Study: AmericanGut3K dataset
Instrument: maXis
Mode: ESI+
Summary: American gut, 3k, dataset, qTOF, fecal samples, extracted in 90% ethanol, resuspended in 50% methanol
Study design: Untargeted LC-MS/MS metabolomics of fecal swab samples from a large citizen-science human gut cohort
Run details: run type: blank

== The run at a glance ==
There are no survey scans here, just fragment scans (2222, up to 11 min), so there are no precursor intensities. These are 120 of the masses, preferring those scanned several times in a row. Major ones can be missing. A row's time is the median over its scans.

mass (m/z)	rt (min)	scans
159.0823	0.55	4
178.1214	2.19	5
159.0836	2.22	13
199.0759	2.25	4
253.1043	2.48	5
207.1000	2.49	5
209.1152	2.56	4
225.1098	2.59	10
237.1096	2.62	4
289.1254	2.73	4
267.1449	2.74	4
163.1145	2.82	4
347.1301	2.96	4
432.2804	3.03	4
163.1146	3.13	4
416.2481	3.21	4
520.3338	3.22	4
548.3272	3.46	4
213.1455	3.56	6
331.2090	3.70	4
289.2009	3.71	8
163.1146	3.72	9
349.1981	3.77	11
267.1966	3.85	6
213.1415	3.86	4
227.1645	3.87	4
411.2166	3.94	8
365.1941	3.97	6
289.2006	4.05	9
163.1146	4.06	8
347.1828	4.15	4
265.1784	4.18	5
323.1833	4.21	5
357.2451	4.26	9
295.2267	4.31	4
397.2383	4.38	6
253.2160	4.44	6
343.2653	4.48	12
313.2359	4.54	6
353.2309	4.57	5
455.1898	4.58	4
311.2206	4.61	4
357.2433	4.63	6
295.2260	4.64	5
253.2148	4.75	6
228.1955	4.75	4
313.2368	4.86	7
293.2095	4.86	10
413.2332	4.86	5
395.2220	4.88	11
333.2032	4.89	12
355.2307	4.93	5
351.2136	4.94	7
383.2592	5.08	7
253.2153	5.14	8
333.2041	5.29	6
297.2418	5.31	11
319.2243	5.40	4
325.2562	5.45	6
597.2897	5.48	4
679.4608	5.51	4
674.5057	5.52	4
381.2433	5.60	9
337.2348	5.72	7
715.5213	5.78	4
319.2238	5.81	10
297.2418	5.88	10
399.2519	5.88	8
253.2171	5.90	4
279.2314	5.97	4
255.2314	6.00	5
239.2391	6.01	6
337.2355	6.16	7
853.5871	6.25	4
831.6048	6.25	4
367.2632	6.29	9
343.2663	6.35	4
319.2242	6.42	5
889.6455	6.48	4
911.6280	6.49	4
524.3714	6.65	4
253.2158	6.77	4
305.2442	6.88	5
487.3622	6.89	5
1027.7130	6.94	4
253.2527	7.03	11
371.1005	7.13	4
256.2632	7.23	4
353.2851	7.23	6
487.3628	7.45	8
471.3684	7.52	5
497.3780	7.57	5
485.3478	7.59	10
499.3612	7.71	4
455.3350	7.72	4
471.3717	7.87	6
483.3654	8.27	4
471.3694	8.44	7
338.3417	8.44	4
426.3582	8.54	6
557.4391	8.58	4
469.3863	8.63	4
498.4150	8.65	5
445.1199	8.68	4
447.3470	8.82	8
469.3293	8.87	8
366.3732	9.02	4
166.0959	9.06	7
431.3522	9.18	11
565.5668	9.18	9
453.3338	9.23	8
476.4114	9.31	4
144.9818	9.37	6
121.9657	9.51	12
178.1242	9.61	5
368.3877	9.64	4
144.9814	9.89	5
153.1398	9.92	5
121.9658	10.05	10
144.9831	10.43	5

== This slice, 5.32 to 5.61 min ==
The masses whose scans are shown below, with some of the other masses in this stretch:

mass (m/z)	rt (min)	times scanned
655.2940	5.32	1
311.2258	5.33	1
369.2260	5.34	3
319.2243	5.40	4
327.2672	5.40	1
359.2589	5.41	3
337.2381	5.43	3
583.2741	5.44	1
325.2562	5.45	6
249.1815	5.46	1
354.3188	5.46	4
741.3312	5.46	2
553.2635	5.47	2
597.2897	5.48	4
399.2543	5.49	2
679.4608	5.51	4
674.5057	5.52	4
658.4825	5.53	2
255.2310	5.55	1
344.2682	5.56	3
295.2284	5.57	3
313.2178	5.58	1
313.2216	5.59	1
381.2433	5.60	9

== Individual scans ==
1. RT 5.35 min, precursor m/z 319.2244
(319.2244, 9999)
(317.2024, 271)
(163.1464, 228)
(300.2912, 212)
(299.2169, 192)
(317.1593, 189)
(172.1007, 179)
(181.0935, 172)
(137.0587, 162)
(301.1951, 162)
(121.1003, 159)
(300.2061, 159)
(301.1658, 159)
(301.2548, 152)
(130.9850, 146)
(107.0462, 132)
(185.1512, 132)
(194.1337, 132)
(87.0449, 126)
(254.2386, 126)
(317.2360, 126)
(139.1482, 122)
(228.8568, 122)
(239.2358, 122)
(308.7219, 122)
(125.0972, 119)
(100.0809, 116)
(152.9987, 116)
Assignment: Best ion formula, uncertain: C20H31O3+. This scan alone may not settle the call.

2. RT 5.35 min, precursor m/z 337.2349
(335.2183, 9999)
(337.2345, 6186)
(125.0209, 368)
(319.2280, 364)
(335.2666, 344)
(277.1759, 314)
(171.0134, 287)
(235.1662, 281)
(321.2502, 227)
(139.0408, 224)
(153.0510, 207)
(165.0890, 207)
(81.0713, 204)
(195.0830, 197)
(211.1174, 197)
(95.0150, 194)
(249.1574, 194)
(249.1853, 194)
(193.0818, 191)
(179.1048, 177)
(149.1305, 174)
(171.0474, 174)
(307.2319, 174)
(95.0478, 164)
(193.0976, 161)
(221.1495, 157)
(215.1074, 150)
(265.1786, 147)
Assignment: Best ion formula, uncertain: C18H34NaO4+.

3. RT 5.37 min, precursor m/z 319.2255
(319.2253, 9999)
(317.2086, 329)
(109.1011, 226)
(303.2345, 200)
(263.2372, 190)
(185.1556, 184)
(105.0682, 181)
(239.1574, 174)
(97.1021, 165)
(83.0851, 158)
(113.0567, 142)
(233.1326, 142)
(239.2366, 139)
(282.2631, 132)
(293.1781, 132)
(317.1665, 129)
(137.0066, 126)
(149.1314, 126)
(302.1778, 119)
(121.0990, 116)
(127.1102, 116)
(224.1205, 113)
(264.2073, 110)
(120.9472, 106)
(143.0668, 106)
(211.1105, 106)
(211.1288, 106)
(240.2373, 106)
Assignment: Ion formula C18H32NaO3+; adduct and structure open. Another ion of the same compound would help confirm this.

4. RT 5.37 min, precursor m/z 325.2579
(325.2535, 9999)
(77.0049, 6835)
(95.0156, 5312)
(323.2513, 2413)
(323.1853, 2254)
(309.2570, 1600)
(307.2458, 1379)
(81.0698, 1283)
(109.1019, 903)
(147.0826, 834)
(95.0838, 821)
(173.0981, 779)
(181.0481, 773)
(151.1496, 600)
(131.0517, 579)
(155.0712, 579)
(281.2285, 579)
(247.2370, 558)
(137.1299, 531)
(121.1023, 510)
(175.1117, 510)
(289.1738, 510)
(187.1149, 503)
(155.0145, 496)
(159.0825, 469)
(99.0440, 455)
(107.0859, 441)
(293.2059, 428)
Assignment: Mass differences fit H2O to 307.2458. Fragments with one fitting formula: 109.1019 C8H13+, 107.0859 C8H11+, 81.0698 C6H9+.

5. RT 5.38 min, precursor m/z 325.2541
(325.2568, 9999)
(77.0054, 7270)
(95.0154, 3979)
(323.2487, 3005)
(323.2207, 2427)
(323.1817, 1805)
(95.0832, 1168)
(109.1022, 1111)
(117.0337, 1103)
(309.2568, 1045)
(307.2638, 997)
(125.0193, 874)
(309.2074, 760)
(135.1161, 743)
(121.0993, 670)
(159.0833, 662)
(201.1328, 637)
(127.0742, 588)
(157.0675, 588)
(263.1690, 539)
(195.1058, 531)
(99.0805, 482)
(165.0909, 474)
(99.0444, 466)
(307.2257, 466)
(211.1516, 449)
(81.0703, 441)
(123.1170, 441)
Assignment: Fragments with one fitting formula: 135.1161 C10H15+, 123.1170 C9H15+, 99.0805 C6H11O+, 99.0444 C5H7O2+, 81.0703 C6H9+.

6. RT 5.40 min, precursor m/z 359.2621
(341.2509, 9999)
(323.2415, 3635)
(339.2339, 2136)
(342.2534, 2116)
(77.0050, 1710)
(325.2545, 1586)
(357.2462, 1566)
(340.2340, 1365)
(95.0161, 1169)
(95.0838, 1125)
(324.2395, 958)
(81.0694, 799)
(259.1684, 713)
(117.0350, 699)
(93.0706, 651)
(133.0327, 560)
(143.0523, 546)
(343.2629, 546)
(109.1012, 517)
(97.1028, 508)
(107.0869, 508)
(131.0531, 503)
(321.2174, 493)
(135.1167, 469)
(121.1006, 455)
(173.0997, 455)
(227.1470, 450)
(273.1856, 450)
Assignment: Best ion formula, uncertain: C20H39O3S+. Another ion of the same compound would help confirm this.
Assigned peaks: m/z 341.2509 C20H37O2S+ (loss of H2O); m/z 323.2415 C20H35OS+ (loss of 2 H2O); m/z 227.1470 C13H23OS+; m/z 173.0997 C9H17OS+; m/z 143.0523 C7H11OS+; m/z 135.1167 C10H15+; m/z 131.0531 C6H11OS+; m/z 121.1006 C9H13+; m/z 109.1012 C8H13+; m/z 95.0161 C2H7O2S+; m/z 93.0706 C7H9+; m/z 81.0694 C6H9+; m/z 77.0050 C2H5OS+

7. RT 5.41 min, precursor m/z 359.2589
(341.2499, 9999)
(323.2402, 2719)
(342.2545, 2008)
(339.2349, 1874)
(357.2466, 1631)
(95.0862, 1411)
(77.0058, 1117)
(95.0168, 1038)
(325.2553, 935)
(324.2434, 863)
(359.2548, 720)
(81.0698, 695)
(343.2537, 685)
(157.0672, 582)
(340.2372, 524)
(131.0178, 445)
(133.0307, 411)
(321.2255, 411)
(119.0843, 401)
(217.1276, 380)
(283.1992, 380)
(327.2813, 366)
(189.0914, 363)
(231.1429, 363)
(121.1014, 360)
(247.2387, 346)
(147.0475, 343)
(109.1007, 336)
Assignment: Fragments with one fitting formula: 95.0862 C7H11+, 81.0698 C6H9+. Ranked ion formulas (unconfirmed): C20H39O3S+ 0.19.

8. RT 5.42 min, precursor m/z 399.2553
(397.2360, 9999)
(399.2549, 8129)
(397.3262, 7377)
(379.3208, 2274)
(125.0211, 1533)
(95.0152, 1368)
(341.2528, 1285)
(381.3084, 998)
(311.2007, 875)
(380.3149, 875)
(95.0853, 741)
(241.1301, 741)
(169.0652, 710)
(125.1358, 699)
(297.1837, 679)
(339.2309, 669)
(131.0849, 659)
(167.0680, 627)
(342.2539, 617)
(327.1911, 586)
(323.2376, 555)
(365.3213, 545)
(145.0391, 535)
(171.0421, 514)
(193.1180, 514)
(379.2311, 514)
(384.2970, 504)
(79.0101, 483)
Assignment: Fragments with one fitting formula: 131.0849 C10H11+, 95.0853 C7H11+.

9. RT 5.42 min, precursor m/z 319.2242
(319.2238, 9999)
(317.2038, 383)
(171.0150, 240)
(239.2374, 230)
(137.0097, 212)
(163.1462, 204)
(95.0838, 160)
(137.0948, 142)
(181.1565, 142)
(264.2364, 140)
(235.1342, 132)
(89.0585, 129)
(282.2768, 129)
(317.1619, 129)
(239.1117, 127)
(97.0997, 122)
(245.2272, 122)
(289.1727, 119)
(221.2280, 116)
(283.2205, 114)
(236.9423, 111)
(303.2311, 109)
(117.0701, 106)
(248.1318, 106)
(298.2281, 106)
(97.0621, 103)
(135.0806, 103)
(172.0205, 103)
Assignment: Ion formula C18H32NaO3+; adduct and structure open. Another ion of the same compound would help confirm this.

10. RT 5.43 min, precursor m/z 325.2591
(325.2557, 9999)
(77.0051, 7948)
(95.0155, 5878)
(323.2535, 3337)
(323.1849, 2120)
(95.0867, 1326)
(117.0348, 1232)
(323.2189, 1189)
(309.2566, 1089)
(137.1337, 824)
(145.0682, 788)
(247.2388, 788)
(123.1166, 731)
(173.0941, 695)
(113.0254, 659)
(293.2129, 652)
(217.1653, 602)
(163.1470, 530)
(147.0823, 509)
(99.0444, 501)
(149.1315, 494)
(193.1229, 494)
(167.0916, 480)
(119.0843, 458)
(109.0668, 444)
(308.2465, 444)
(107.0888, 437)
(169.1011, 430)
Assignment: Fragments with one fitting formula: 163.1470 C12H19+, 149.1315 C11H17+, 123.1166 C9H15+, 99.0444 C5H7O2+.

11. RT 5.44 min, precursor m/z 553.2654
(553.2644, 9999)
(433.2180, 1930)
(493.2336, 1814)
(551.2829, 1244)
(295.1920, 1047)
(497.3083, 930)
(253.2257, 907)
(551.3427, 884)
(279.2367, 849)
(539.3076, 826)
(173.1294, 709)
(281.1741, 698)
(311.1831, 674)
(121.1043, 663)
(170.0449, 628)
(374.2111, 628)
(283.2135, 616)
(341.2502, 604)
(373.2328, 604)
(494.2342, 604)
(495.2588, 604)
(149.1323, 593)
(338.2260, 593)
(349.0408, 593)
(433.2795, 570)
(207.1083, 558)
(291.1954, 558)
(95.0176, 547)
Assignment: Best ion formula, uncertain: C26H42NaO11+. This scan alone may not settle the call.

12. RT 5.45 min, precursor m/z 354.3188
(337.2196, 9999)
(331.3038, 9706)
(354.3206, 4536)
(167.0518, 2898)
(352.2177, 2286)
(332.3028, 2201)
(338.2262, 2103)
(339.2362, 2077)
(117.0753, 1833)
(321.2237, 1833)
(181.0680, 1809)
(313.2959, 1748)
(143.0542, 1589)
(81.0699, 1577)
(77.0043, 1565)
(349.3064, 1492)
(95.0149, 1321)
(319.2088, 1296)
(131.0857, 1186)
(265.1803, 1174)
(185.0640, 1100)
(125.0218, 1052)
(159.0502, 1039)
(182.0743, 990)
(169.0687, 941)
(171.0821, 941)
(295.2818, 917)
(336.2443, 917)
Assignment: Fragments with one fitting formula: 131.0857 C10H11+, 81.0699 C6H9+.

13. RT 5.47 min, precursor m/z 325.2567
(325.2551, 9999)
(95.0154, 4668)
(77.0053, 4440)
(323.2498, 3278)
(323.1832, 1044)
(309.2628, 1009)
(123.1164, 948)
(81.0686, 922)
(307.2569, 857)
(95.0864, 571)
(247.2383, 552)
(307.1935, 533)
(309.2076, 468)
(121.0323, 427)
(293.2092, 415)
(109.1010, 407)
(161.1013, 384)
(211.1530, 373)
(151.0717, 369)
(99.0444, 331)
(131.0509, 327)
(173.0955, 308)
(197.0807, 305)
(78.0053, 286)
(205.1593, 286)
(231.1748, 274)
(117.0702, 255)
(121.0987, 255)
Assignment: Fragments with one fitting formula: 123.1164 C9H15+, 117.0702 C9H9+, 109.1010 C8H13+, 99.0444 C5H7O2+.

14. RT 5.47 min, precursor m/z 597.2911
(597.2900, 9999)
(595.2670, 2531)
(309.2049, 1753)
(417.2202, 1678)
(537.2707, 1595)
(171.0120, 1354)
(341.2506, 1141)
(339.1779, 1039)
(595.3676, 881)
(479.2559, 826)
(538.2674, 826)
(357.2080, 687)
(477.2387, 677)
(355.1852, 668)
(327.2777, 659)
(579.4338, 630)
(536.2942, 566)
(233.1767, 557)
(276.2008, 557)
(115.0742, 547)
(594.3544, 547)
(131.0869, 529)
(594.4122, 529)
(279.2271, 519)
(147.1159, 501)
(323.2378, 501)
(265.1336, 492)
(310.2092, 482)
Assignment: Mass differences fit C2H4O2 to 537.2707. Fragments with one fitting formula: 147.1159 C11H15+.

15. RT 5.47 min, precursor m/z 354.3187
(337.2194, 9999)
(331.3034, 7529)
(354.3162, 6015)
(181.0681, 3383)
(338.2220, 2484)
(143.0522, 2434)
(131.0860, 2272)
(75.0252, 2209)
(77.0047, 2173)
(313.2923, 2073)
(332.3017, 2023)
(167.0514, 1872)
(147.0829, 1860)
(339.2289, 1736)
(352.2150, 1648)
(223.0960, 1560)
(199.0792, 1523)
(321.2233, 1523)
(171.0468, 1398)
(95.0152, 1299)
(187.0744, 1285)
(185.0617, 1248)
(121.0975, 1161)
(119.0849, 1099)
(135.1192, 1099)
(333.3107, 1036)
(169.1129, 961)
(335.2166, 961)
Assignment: Fragments with one fitting formula: 131.0860 C10H11+, 119.0849 C9H11+.

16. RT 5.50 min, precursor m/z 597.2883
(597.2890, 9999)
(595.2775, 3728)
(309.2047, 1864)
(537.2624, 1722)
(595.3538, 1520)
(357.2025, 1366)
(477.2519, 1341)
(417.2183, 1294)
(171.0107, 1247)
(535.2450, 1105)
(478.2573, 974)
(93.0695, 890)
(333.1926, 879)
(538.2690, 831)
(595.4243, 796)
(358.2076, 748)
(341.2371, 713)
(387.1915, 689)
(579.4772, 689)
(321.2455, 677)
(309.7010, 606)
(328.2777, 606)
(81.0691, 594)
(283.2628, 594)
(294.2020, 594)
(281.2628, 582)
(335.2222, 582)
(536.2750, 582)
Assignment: Fragments with one fitting formula: 93.0695 C7H9+, 81.0691 C6H9+.

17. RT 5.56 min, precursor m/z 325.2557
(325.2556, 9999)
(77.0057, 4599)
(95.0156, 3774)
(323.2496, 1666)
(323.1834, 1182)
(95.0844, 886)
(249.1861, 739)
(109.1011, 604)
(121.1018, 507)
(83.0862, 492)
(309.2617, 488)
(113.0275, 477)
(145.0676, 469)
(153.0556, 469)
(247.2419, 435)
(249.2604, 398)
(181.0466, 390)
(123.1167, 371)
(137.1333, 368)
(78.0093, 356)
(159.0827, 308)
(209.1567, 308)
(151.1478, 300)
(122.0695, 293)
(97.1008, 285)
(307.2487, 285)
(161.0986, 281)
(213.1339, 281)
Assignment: Fragments with one fitting formula: 151.1478 C11H19+, 123.1167 C9H15+, 121.1018 C9H13+, 109.1011 C8H13+, 97.1008 C7H13+, 83.0862 C6H11+.

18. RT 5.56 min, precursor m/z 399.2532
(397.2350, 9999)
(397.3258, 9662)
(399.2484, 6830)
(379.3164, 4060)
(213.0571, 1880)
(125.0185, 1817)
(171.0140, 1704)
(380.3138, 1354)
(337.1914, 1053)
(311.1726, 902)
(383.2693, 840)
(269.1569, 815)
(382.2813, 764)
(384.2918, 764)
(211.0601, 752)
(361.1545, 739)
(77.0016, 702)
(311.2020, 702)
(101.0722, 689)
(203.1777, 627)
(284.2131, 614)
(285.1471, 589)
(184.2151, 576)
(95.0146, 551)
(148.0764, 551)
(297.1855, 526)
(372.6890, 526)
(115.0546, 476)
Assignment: Best ion formula, uncertain: C18H40O7P+. This scan alone may not settle the call.

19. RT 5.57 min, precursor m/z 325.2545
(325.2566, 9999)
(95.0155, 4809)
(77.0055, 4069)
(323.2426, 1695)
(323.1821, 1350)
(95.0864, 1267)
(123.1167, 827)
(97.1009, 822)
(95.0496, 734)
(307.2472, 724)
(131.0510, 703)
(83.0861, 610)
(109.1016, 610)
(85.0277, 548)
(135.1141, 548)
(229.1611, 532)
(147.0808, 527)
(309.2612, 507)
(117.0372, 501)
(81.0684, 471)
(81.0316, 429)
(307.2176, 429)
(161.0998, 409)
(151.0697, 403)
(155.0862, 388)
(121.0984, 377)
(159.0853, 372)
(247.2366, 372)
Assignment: Fragments with one fitting formula: 155.0862 C12H11+, 123.1167 C9H15+, 109.1016 C8H13+, 97.1009 C7H13+, 95.0496 C6H7O+, 85.0277 C4H5O2+, 83.0861 C6H11+.

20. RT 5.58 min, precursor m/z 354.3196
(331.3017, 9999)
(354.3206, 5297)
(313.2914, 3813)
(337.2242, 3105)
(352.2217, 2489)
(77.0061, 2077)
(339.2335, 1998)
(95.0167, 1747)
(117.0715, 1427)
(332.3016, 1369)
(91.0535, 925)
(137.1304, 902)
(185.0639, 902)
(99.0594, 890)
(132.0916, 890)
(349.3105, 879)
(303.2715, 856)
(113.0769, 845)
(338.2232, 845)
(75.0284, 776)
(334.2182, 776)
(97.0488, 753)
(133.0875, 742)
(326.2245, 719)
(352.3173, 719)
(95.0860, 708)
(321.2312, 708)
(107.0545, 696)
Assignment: Fragments with one fitting formula: 95.0860 C7H11+, 91.0535 C7H7+.

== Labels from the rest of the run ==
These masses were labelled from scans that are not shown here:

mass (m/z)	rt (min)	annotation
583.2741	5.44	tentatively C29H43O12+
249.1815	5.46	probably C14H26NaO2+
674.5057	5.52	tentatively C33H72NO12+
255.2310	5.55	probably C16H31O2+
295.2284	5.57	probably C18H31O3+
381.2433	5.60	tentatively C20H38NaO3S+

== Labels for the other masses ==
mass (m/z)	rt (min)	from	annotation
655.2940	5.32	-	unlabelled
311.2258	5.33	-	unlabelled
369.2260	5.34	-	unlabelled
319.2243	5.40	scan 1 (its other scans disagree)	tentatively C20H31O3+
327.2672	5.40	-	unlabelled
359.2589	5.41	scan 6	tentatively C20H39O3S+
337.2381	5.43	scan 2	tentatively C18H34NaO4+
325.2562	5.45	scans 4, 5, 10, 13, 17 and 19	unlabelled
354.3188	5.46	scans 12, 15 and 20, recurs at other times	unlabelled (perhaps background, or a peak's tail)
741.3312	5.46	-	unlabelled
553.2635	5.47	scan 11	tentatively C26H42NaO11+
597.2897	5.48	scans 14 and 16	unlabelled
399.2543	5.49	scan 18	tentatively C18H40O7P+
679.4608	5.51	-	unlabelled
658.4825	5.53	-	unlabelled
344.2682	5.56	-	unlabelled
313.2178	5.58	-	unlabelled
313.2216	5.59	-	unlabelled